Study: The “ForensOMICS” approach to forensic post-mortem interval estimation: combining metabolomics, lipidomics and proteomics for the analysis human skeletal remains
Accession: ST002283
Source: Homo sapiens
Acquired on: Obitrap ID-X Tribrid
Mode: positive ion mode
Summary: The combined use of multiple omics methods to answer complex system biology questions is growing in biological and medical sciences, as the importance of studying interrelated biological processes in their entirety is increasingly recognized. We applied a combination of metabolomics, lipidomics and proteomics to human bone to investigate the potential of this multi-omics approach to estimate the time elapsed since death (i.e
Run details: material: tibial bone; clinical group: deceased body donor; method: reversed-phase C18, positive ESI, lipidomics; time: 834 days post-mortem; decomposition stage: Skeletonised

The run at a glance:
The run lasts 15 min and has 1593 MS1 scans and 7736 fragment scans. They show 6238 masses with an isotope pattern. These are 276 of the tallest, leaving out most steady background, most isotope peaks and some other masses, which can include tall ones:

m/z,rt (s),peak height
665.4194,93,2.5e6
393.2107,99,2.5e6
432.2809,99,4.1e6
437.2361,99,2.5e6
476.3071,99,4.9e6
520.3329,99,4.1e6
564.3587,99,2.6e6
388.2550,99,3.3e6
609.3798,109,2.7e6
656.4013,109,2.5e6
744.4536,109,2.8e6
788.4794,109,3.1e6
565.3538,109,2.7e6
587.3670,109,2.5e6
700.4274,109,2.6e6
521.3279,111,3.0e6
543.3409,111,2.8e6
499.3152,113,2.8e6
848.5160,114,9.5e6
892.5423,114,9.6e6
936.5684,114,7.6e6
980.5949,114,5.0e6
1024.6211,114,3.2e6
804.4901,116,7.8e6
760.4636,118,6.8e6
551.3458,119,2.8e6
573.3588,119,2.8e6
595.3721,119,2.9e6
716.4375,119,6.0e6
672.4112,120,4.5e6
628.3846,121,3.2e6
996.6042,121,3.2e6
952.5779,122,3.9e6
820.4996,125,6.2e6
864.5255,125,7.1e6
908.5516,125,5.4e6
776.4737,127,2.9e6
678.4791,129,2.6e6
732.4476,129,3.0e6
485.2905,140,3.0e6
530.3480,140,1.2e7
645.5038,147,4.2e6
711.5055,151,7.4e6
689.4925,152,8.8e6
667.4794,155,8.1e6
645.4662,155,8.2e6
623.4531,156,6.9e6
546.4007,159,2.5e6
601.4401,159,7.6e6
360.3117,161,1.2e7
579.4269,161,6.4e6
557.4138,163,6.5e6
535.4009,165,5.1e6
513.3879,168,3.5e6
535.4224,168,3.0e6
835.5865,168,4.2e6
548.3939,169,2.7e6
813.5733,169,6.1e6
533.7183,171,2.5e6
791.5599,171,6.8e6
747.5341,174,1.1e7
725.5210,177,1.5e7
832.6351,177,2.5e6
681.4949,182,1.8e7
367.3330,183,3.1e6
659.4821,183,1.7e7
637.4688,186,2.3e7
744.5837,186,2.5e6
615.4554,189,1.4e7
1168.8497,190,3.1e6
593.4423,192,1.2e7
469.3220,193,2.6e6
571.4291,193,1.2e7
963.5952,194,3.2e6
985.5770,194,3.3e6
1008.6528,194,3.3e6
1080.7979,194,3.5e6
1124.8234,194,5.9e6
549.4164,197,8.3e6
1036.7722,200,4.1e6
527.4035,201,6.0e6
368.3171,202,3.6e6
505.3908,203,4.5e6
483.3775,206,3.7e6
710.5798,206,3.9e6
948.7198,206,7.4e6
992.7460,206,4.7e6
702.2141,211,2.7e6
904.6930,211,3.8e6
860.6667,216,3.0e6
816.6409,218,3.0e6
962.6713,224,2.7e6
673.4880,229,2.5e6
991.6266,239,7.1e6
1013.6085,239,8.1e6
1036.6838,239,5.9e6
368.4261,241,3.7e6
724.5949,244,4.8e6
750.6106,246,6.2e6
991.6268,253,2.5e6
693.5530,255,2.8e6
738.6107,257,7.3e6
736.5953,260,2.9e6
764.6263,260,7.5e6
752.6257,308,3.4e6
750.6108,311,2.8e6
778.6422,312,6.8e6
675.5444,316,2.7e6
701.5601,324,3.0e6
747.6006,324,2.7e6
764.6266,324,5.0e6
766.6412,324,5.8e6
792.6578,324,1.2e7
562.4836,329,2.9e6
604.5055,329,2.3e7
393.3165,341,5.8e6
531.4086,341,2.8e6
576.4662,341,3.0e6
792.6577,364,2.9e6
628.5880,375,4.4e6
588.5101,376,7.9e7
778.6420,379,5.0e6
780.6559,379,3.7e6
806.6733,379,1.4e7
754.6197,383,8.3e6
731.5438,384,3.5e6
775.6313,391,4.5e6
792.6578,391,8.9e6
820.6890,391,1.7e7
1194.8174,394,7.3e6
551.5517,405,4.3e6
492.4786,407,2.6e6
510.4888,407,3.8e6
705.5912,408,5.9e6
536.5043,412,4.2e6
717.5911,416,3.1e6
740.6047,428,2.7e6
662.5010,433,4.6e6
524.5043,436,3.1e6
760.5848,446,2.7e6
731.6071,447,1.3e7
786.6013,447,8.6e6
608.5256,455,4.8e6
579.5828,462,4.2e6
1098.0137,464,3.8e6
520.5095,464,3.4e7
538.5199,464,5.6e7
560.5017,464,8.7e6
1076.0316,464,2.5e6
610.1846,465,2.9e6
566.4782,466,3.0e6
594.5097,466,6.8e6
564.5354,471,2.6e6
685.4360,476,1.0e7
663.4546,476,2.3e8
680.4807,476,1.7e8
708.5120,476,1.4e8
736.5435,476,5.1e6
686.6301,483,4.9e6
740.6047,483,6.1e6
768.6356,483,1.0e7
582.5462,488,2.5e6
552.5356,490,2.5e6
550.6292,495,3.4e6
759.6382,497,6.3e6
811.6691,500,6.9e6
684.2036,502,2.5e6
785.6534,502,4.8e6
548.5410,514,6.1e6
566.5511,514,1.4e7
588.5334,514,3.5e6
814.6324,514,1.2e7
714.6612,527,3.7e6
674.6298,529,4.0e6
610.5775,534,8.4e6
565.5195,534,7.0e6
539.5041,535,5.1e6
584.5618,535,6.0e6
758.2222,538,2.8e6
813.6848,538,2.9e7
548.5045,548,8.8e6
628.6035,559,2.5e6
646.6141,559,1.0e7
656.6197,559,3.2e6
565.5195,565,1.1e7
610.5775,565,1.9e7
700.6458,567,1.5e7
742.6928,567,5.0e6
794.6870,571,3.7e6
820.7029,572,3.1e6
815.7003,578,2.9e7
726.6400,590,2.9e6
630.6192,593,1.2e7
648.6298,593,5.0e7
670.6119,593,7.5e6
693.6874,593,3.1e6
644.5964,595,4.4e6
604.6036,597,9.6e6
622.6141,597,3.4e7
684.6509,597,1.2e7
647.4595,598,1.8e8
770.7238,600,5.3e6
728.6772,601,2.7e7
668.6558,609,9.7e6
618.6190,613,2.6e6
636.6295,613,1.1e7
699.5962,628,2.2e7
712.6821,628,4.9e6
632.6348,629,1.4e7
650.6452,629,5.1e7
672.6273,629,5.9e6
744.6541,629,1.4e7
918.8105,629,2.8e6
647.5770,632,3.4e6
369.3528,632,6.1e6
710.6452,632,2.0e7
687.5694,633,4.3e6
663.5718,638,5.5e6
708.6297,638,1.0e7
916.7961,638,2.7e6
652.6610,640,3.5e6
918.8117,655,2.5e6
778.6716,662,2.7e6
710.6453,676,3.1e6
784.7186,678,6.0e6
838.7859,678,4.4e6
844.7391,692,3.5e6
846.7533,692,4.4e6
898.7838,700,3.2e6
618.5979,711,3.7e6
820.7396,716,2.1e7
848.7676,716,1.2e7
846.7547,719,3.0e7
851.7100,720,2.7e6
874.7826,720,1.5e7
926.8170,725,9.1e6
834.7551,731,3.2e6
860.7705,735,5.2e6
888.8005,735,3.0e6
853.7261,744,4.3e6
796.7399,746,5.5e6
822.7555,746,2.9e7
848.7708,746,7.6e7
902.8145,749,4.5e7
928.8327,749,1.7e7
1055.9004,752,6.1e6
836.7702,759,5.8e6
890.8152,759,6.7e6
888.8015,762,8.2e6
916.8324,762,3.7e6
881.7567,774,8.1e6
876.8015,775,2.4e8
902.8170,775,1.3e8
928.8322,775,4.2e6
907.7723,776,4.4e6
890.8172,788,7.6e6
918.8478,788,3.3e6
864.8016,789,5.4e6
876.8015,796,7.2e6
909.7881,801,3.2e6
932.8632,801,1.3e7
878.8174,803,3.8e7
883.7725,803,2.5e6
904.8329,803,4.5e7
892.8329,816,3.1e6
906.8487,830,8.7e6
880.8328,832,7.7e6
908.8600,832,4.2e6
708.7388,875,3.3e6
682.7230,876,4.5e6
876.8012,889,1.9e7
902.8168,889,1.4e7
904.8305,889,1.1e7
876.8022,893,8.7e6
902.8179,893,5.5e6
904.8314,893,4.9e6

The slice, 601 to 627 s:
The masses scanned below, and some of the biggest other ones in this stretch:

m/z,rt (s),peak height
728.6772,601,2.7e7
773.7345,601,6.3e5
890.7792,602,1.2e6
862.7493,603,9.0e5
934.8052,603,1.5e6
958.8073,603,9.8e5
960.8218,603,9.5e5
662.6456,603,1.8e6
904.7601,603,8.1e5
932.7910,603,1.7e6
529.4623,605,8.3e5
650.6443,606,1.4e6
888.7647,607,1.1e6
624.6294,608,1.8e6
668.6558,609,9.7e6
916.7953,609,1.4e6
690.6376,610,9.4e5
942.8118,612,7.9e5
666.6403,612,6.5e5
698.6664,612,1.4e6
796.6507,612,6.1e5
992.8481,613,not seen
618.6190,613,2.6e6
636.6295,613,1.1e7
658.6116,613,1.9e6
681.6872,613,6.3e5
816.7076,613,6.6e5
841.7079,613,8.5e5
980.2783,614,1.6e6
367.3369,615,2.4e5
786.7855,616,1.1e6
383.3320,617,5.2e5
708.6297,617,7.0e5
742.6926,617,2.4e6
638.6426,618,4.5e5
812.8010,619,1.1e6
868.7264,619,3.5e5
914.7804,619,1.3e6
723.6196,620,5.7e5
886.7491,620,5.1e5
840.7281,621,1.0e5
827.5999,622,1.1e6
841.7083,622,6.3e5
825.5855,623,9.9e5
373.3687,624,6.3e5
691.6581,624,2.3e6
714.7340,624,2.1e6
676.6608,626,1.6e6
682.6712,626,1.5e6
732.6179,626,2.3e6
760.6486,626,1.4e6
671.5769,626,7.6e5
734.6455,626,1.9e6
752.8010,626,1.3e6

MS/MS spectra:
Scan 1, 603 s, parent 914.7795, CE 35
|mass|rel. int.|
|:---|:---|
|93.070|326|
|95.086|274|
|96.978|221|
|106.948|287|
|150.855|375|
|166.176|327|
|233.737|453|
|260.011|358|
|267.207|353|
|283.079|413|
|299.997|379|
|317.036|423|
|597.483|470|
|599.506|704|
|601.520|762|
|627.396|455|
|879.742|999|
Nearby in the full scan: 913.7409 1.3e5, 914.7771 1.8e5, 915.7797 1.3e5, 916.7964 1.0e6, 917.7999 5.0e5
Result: Ion formula C57H104NO7+; adduct and structure open. A better scan would help confirm this.

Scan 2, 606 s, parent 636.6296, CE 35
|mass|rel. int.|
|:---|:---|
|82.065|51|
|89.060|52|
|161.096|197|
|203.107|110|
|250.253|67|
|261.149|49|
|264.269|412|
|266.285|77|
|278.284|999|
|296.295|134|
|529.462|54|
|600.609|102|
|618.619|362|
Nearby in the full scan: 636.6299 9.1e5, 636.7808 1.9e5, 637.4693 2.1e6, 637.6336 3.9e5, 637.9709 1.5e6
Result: Lipid: Cer 41:1;O2 (C41H81NO3, [M+H]+). Sum composition; the individual chains are not resolved.
Fragment ions:
- 82.065 C5H8N+
- 161.096 C11H13O+
- 250.253 C17H32N+
- 264.269 C18H34N+
- 266.285 C18H36N+
- 278.284 C19H36N+
- 296.295 C19H38NO+
- 600.609 C41H78NO+ (loss of 2 H2O)
- 618.619 C41H80NO2+ (loss of H2O)

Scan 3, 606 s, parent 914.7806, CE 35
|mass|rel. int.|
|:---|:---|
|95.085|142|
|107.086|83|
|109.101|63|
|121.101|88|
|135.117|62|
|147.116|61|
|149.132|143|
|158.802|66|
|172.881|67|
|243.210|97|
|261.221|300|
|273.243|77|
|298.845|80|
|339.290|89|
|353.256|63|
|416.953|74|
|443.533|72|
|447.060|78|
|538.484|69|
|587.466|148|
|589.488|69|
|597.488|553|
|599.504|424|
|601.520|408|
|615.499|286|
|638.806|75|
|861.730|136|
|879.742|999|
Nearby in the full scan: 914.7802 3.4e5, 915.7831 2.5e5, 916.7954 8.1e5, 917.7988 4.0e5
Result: C57H104NO7+; most likely C57H100O7 as [M+NH4]+. No structure assigned.
Fragment ions:
- 95.085 C7H11+
- 107.086 C8H11+
- 109.101 C8H13+
- 121.101 C9H13+
- 135.117 C10H15+
- 147.116 C11H15+
- 149.132 C11H17+
- 243.210 C18H27+
- 261.221 C18H29O+
- 273.243 C16H33O3+
- 339.290 C21H39O3+
- 538.484 C33H64NO4+
- 587.466 C37H63O5+
- 597.488 C39H65O4+
- 599.504 C39H67O4+
- 601.520 C39H69O4+
- 615.499 C39H67O5+
- 861.730 C57H97O5+ (loss of 2 H2O + NH3)
- 879.742 C57H99O6+ (loss of H2O + NH3)

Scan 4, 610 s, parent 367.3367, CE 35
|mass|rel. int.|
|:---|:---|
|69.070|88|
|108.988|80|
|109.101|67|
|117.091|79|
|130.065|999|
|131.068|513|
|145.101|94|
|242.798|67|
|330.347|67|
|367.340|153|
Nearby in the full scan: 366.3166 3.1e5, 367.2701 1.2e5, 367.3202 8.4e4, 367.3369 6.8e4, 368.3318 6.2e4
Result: Ion formula probably C27H43+. A better scan would help confirm this. Much of the strong signal is not assigned to this ion. The spectrum may be mixed.

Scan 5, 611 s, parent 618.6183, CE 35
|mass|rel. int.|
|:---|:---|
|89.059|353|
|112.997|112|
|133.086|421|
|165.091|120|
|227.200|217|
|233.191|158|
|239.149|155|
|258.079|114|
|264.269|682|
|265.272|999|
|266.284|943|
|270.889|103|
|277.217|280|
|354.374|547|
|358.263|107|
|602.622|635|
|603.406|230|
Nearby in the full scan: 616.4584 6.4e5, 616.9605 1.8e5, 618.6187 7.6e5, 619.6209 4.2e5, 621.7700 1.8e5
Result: Comes out with scan 2, and the two masses fit one molecule, C41H81NO3, as [M+H]+ there and [M+H-H2O]+ here. The ion is then C41H80NO2+.
Fragment ions:
- 165.091 C10H13O2+
- 227.200 C14H27O2+
- 233.191 C16H25O+
- 264.269 C18H34N+
- 266.284 C18H36N+
- 277.217 C18H29O2+
- 354.374 C23H48NO+

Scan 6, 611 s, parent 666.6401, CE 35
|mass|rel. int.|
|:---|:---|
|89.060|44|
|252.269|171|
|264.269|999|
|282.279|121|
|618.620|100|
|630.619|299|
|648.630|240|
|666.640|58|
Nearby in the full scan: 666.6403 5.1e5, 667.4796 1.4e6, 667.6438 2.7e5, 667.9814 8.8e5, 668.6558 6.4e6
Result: [M+H]+ of C42H83NO4. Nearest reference: Cer 42:1;O3; the fit is partial. Sum composition; the individual chains are not resolved.
Fragment ions:
- 252.269 C17H34N+
- 264.269 C18H34N+
- 282.279 C18H36NO+
- 618.620 C41H80NO2+ (loss of CH4O2)
- 630.619 C42H80NO2+ (loss of 2 H2O)
- 648.630 C42H82NO3+ (loss of H2O)
- 666.640 C42H84NO4+ (precursor)

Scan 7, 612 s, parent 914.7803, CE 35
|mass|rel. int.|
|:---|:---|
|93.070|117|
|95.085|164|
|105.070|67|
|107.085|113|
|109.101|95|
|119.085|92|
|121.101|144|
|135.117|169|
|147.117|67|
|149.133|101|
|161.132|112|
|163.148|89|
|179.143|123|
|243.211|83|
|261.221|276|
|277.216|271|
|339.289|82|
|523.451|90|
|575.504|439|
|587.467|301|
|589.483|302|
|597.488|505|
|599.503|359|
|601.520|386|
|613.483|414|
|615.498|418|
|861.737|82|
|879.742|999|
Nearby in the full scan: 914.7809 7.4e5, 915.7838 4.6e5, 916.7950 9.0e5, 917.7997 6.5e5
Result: Ion formula probably C57H104NO7+.
Fragment ions:
- 93.070 C7H9+
- 95.085 C7H11+
- 105.070 C8H9+
- 107.085 C8H11+
- 109.101 C8H13+
- 119.085 C9H11+
- 121.101 C9H13+
- 135.117 C10H15+
- 147.117 C11H15+
- 149.133 C11H17+
- 161.132 C12H17+
- 163.148 C12H19+
- 179.143 C12H19O+
- 243.211 C18H27+
- 261.221 C18H29O+
- 277.216 C18H29O2+
- 339.289 C21H39O3+
- 523.451 C36H59O2+
- 575.504 C37H67O4+
- 587.467 C37H63O5+
- 589.483 C37H65O5+
- 597.488 C39H65O4+
- 599.503 C39H67O4+
- 601.520 C39H69O4+
- 613.483 C39H65O5+
- 615.498 C39H67O5+
- 879.742 C57H99O6+ (loss of H2O + NH3)

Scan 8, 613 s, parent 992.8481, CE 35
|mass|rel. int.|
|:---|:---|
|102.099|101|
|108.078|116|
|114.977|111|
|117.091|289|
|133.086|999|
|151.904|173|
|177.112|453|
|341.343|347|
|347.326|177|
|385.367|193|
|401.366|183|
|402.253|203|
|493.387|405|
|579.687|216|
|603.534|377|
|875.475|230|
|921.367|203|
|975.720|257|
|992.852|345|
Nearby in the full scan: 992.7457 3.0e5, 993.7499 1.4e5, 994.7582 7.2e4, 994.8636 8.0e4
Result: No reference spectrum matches. No formula scored well. Small ions: 117.091 C6H13O2+.

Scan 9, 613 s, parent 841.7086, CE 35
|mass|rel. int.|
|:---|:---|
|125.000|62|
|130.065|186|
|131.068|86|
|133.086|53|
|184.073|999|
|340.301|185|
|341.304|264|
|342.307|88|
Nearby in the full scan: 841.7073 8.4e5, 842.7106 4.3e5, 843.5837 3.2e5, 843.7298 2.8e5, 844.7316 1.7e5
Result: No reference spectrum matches. No formula scored well. Small ions: 130.065 C9H8N+.

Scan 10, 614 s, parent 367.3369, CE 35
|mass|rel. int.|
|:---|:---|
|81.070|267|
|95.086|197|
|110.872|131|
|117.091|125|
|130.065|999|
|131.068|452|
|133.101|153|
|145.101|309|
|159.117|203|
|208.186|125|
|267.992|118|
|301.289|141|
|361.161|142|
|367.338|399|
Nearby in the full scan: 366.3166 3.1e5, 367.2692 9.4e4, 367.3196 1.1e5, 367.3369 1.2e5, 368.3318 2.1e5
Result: Ion formula probably C27H43+. A better scan would help confirm this. Much of the strong signal is not assigned to this ion. The spectrum may be mixed.

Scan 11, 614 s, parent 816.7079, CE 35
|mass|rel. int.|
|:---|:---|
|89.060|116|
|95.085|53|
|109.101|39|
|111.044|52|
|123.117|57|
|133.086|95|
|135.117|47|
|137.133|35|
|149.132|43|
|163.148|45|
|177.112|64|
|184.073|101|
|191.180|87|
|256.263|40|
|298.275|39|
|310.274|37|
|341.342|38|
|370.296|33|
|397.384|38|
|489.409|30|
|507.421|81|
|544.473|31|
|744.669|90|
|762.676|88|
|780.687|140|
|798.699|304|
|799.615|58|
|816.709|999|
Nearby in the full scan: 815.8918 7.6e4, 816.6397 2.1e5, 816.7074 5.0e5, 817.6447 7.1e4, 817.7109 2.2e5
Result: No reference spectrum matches. No formula scored well. Neutral losses: 2 H2O to 780.687, 3 H2O to 762.676. Small ions: 163.148 C12H19+, 149.132 C11H17+, 137.133 C10H17+, 135.117 C10H15+, 123.117 C9H15+, 111.044 C6H7O2+, 109.101 C8H13+, 95.085 C7H11+, 89.060 C4H9O2+.

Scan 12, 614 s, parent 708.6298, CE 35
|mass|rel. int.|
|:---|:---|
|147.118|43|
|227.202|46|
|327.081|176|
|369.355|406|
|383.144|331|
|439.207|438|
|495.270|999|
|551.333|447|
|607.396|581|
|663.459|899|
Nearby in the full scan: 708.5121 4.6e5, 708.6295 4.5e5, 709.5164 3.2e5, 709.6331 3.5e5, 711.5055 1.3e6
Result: Ion formula probably C47H82NO3+. This spectrum alone may not be enough to confirm it. Much of the strong signal is not assigned to this ion. The spectrum may be mixed.

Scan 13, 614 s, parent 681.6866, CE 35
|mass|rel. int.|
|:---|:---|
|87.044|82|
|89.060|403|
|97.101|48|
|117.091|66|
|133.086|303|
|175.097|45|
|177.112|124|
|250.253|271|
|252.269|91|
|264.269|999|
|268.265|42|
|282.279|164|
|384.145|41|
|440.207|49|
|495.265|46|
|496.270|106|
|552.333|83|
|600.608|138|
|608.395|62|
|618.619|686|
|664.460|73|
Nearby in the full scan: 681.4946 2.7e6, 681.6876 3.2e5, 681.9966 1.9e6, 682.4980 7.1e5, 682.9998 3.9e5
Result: Probably Cer 43:1;O2, C43H85NO3, as [M+NH4]+. The spectrum may be mixed.
Fragment ions:
- 87.044 C4H7O2+
- 97.101 C7H13+
- 117.091 C6H13O2+
- 250.253 C17H32N+
- 252.269 C17H34N+
- 264.269 C18H34N+
- 282.279 C18H36NO+
- 600.608 C41H78NO+
- 618.619 C41H80NO2+

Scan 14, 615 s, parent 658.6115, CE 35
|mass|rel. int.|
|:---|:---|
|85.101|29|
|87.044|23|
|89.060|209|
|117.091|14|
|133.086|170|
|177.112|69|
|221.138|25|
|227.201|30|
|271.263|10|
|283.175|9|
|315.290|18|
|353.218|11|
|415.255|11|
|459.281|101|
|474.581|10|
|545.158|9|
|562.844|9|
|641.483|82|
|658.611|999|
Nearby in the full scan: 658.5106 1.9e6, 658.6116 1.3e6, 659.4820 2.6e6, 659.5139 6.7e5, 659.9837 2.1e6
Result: Comes out with scan 2, and the two masses fit one molecule, C41H81NO3, as [M+H]+ there and [M+Na]+ here. [M+Na]+ of Cer 41:1;O2, C41H81NO3. Another ion of the same compound would help confirm this.
Fragment ions:
- 85.101 C6H13+
- 87.044 C4H7O2+
- 117.091 C6H13O2+
- 227.201 C14H27O2+
- 271.263 C17H35O2+
- 315.290 C19H39O3+
- 658.611 C41H81NNaO3+ (precursor)

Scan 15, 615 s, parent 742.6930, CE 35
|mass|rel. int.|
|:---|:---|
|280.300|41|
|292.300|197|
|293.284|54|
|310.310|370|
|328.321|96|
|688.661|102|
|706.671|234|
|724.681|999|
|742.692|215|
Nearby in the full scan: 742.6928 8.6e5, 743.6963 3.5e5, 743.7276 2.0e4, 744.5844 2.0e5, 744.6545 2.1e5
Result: Formula only (level 4): C45H91NO6, [M+H]+.
Fragment ions:
- 280.300 C19H38N+
- 292.300 C20H38N+
- 293.284 C20H37O+
- 310.310 C20H40NO+
- 328.321 C20H42NO2+
- 688.661 C45H86NO3+ (loss of 3 H2O)
- 706.671 C45H88NO4+ (loss of 2 H2O)
- 724.681 C45H90NO5+ (loss of H2O)
- 742.692 C45H92NO6+ (precursor)

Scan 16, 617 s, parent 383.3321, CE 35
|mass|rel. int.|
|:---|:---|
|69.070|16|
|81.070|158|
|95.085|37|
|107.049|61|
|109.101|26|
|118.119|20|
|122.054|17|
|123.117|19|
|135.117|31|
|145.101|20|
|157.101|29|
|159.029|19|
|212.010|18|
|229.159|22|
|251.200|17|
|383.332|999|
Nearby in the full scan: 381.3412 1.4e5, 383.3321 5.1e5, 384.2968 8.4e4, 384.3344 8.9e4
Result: C27H43O+; most likely C27H42O as [M+H]+. No structure assigned. Likely class: Steroids and steroid derivatives.
Fragment ions:
- 69.070 C5H9+
- 81.070 C6H9+
- 95.085 C7H11+
- 107.049 C7H7O+
- 109.101 C8H13+
- 123.117 C9H15+
- 135.117 C10H15+
- 145.101 C11H13+
- 157.101 C12H13+
- 229.159 C16H21O+
- 383.332 C27H43O+ (precursor)
Candidates for C27H42O [M+H]+, with the chance of each:
- 16% 3,5-cholestadien-7-one, CC(C)CCCC(C)C1CCC2C3C(=O)C=C4C=CCCC4(C)C3CCC12C
- 8% CC(C)CCCC(C)C1CCC2C3=CC(=O)C45CC4CCC5(C)C3CCC21C
- 7% CC(C)CCCC(C)C1CCC2C3=CC=C4CC(=O)CCC4(C)C3CCC21C
- 5% CC(C)CCCC(C)C1CCC2C3=CC(=O)C4CC=CCC4(C)C3CCC21C
- 4% CC(C)CCCC(C)C1CCC2C3C(C=O)=C4C=CCCC4(C)C3CCC12C
- 60% something else

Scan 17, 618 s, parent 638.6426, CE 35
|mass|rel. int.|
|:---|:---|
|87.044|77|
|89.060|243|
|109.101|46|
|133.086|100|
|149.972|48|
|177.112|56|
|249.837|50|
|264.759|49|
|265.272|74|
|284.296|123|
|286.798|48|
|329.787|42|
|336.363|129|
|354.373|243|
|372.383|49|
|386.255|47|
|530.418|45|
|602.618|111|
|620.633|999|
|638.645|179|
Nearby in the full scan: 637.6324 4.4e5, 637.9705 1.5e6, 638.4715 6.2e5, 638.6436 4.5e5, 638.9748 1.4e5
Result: C41H84NO3+; most likely C41H83NO3 as [M+H]+. No structure assigned. Likely class: Sphingolipids.
Fragment ions:
- 87.044 C4H7O2+
- 109.101 C8H13+
- 336.363 C23H46N+
- 354.373 C23H48NO+
- 372.383 C23H50NO2+
- 620.633 C41H82NO2+ (loss of H2O)
- 638.645 C41H84NO3+ (precursor)

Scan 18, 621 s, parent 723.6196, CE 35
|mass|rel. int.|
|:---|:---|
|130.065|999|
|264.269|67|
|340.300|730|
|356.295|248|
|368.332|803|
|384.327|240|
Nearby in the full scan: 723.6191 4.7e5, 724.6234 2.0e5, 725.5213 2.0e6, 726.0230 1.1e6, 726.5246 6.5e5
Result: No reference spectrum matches. Candidate ion formulas, none certain: C50H79N2O+ 0.40. Small ions: 130.065 C9H8N+.

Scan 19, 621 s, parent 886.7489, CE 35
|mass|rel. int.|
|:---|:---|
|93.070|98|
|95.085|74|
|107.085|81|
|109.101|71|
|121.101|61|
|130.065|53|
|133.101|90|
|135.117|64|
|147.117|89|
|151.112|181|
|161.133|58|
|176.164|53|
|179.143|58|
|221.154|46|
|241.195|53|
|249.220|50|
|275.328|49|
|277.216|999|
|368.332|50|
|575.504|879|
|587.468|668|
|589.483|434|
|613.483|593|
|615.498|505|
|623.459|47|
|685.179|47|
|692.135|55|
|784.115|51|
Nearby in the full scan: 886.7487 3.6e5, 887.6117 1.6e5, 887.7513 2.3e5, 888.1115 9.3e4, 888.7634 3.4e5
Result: Ion formula C55H100NO7+; adduct and structure open.
Fragment ions:
- 93.070 C7H9+
- 95.085 C7H11+
- 107.085 C8H11+
- 109.101 C8H13+
- 121.101 C9H13+
- 135.117 C10H15+
- 147.117 C11H15+
- 151.112 C10H15O+
- 161.133 C12H17+
- 176.164 C9H22NO2+
- 179.143 C12H19O+
- 221.154 C14H21O2+
- 241.195 C18H25+
- 249.220 C17H29O+
- 277.216 C18H29O2+
- 368.332 C26H42N+
- 575.504 C37H67O4+
- 587.468 C37H63O5+
- 589.483 C37H65O5+
- 613.483 C39H65O5+
- 615.498 C39H67O5+

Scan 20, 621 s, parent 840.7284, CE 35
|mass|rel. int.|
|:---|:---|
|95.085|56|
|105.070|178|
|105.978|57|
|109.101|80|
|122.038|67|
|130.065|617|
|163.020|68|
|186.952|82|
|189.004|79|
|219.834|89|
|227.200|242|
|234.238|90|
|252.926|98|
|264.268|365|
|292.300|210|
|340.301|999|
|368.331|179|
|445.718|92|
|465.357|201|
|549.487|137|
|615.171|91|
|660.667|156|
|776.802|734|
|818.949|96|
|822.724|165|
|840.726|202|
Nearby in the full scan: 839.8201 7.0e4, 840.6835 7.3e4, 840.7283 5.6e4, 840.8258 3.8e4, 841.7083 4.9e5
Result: C50H98NO8+; most likely C50H97NO8 as [M+H]+. No structure assigned. Likely class: Sphingolipids.
Fragment ions:
- 95.085 C7H11+
- 105.070 C8H9+
- 109.101 C8H13+
- 130.065 C9H8N+
- 189.004 C6H5O7+
- 227.200 C14H27O2+
- 264.268 C18H34N+
- 292.300 C20H38N+
- 340.301 C24H38N+
- 368.331 C26H42N+
- 549.487 C35H65O4+
- 660.667 C44H86NO2+
- 840.726 C50H98NO8+ (precursor)

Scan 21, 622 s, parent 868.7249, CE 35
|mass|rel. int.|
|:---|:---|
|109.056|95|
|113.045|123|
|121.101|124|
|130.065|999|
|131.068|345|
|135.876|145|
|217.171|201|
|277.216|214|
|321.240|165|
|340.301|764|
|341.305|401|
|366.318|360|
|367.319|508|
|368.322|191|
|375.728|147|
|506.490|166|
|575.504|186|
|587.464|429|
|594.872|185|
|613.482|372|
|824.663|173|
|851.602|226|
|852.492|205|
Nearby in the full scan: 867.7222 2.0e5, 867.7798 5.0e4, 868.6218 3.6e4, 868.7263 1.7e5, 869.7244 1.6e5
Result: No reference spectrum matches. No formula scored well. Small ions: 130.065 C9H8N+, 121.101 C9H13+.

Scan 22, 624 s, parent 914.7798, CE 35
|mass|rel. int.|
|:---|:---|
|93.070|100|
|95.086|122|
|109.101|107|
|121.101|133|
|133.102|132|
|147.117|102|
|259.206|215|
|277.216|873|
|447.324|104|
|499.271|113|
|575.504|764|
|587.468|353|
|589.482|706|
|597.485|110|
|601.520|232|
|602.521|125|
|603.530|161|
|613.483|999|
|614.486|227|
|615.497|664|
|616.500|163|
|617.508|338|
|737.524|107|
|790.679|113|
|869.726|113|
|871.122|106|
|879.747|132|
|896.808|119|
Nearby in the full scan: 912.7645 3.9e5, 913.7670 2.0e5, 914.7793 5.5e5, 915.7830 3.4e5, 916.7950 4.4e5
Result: Ion formula probably C57H104NO7+.
Fragment ions:
- 93.070 C7H9+
- 95.086 C7H11+
- 109.101 C8H13+
- 121.101 C9H13+
- 147.117 C11H15+
- 259.206 C18H27O+
- 277.216 C18H29O2+
- 575.504 C37H67O4+
- 587.468 C37H63O5+
- 589.482 C37H65O5+
- 601.520 C39H69O4+
- 613.483 C39H65O5+
- 615.497 C39H67O5+

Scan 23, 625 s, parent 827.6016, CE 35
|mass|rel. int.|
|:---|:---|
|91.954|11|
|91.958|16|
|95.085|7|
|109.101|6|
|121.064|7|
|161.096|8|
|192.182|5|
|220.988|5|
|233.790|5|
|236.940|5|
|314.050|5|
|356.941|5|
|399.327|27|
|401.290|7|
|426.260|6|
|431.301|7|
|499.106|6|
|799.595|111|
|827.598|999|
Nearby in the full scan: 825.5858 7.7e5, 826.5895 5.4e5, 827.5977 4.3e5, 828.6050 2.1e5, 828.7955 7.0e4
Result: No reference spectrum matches. No formula scored well. Small ions: 121.064 C8H9O+, 109.101 C8H13+, 95.085 C7H11+.

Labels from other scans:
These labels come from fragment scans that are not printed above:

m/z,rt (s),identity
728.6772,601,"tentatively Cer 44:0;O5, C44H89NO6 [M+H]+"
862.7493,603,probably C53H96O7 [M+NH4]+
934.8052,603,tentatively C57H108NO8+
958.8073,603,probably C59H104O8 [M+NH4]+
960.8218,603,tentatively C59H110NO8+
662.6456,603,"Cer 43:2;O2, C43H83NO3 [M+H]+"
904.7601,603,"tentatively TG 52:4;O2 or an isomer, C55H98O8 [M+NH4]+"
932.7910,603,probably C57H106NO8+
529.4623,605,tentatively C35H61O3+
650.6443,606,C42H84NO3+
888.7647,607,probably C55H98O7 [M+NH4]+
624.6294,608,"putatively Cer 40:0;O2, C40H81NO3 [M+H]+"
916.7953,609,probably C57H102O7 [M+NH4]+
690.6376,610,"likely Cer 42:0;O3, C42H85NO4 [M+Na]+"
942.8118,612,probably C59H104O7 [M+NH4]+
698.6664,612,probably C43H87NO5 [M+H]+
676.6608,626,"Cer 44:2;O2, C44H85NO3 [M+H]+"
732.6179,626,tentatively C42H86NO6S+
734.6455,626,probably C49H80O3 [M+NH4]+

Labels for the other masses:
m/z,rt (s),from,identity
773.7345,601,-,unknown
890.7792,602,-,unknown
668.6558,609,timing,probably [M+H]+ of the molecule that gives 690.6376 (likely Cer 42:0;O3)
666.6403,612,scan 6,"tentatively Cer 42:1;O3 or an isomer, C42H83NO4 [M+H]+"
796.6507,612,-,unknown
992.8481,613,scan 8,unknown
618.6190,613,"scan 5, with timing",probably [M+H-H2O]+ of the molecule that gives 636.6295 (Cer 41:1;O2)
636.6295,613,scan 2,"Cer 41:1;O2, C41H81NO3 [M+H]+"
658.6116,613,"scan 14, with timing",probably [M+Na]+ of the molecule that gives 636.6295 (Cer 41:1;O2)
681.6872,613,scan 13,"likely Cer 43:1;O2, C43H85NO3 [M+NH4]+ (the spectrum may be mixed)"
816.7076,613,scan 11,unknown
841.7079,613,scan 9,unknown
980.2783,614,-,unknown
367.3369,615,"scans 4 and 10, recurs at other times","tentatively C27H43+ (the spectrum may be mixed) (perhaps background, or a peak's tail)"
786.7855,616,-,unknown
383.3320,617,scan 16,probably C27H42O [M+H]+
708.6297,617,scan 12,tentatively C47H82NO3+ (the spectrum may be mixed)
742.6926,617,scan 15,probably C45H91NO6 [M+H]+
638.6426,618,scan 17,probably C41H83NO3 [M+H]+
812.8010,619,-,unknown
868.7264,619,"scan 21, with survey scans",probably an isotope peak of 867.7219
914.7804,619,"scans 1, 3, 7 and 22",probably C57H100O7 [M+NH4]+
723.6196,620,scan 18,unknown
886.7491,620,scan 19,C55H100NO7+
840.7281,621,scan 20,probably C50H97NO8 [M+H]+
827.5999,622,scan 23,unknown
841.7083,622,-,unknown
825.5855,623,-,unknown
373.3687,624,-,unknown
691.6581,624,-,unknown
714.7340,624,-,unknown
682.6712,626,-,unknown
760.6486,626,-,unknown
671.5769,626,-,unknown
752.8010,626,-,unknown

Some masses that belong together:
- At 610 s, 2 masses probably come from one molecule, likely Cer 42:0;O3 (C42H85NO4): 690.6376 [M+Na]+ and 668.6558 [M+H]+.
- At 613 s, 3 masses probably come from one molecule, Cer 41:1;O2 (C41H81NO3): 636.6295 [M+H]+, 658.6116 [M+Na]+ and 618.6190 [M+H-H2O]+.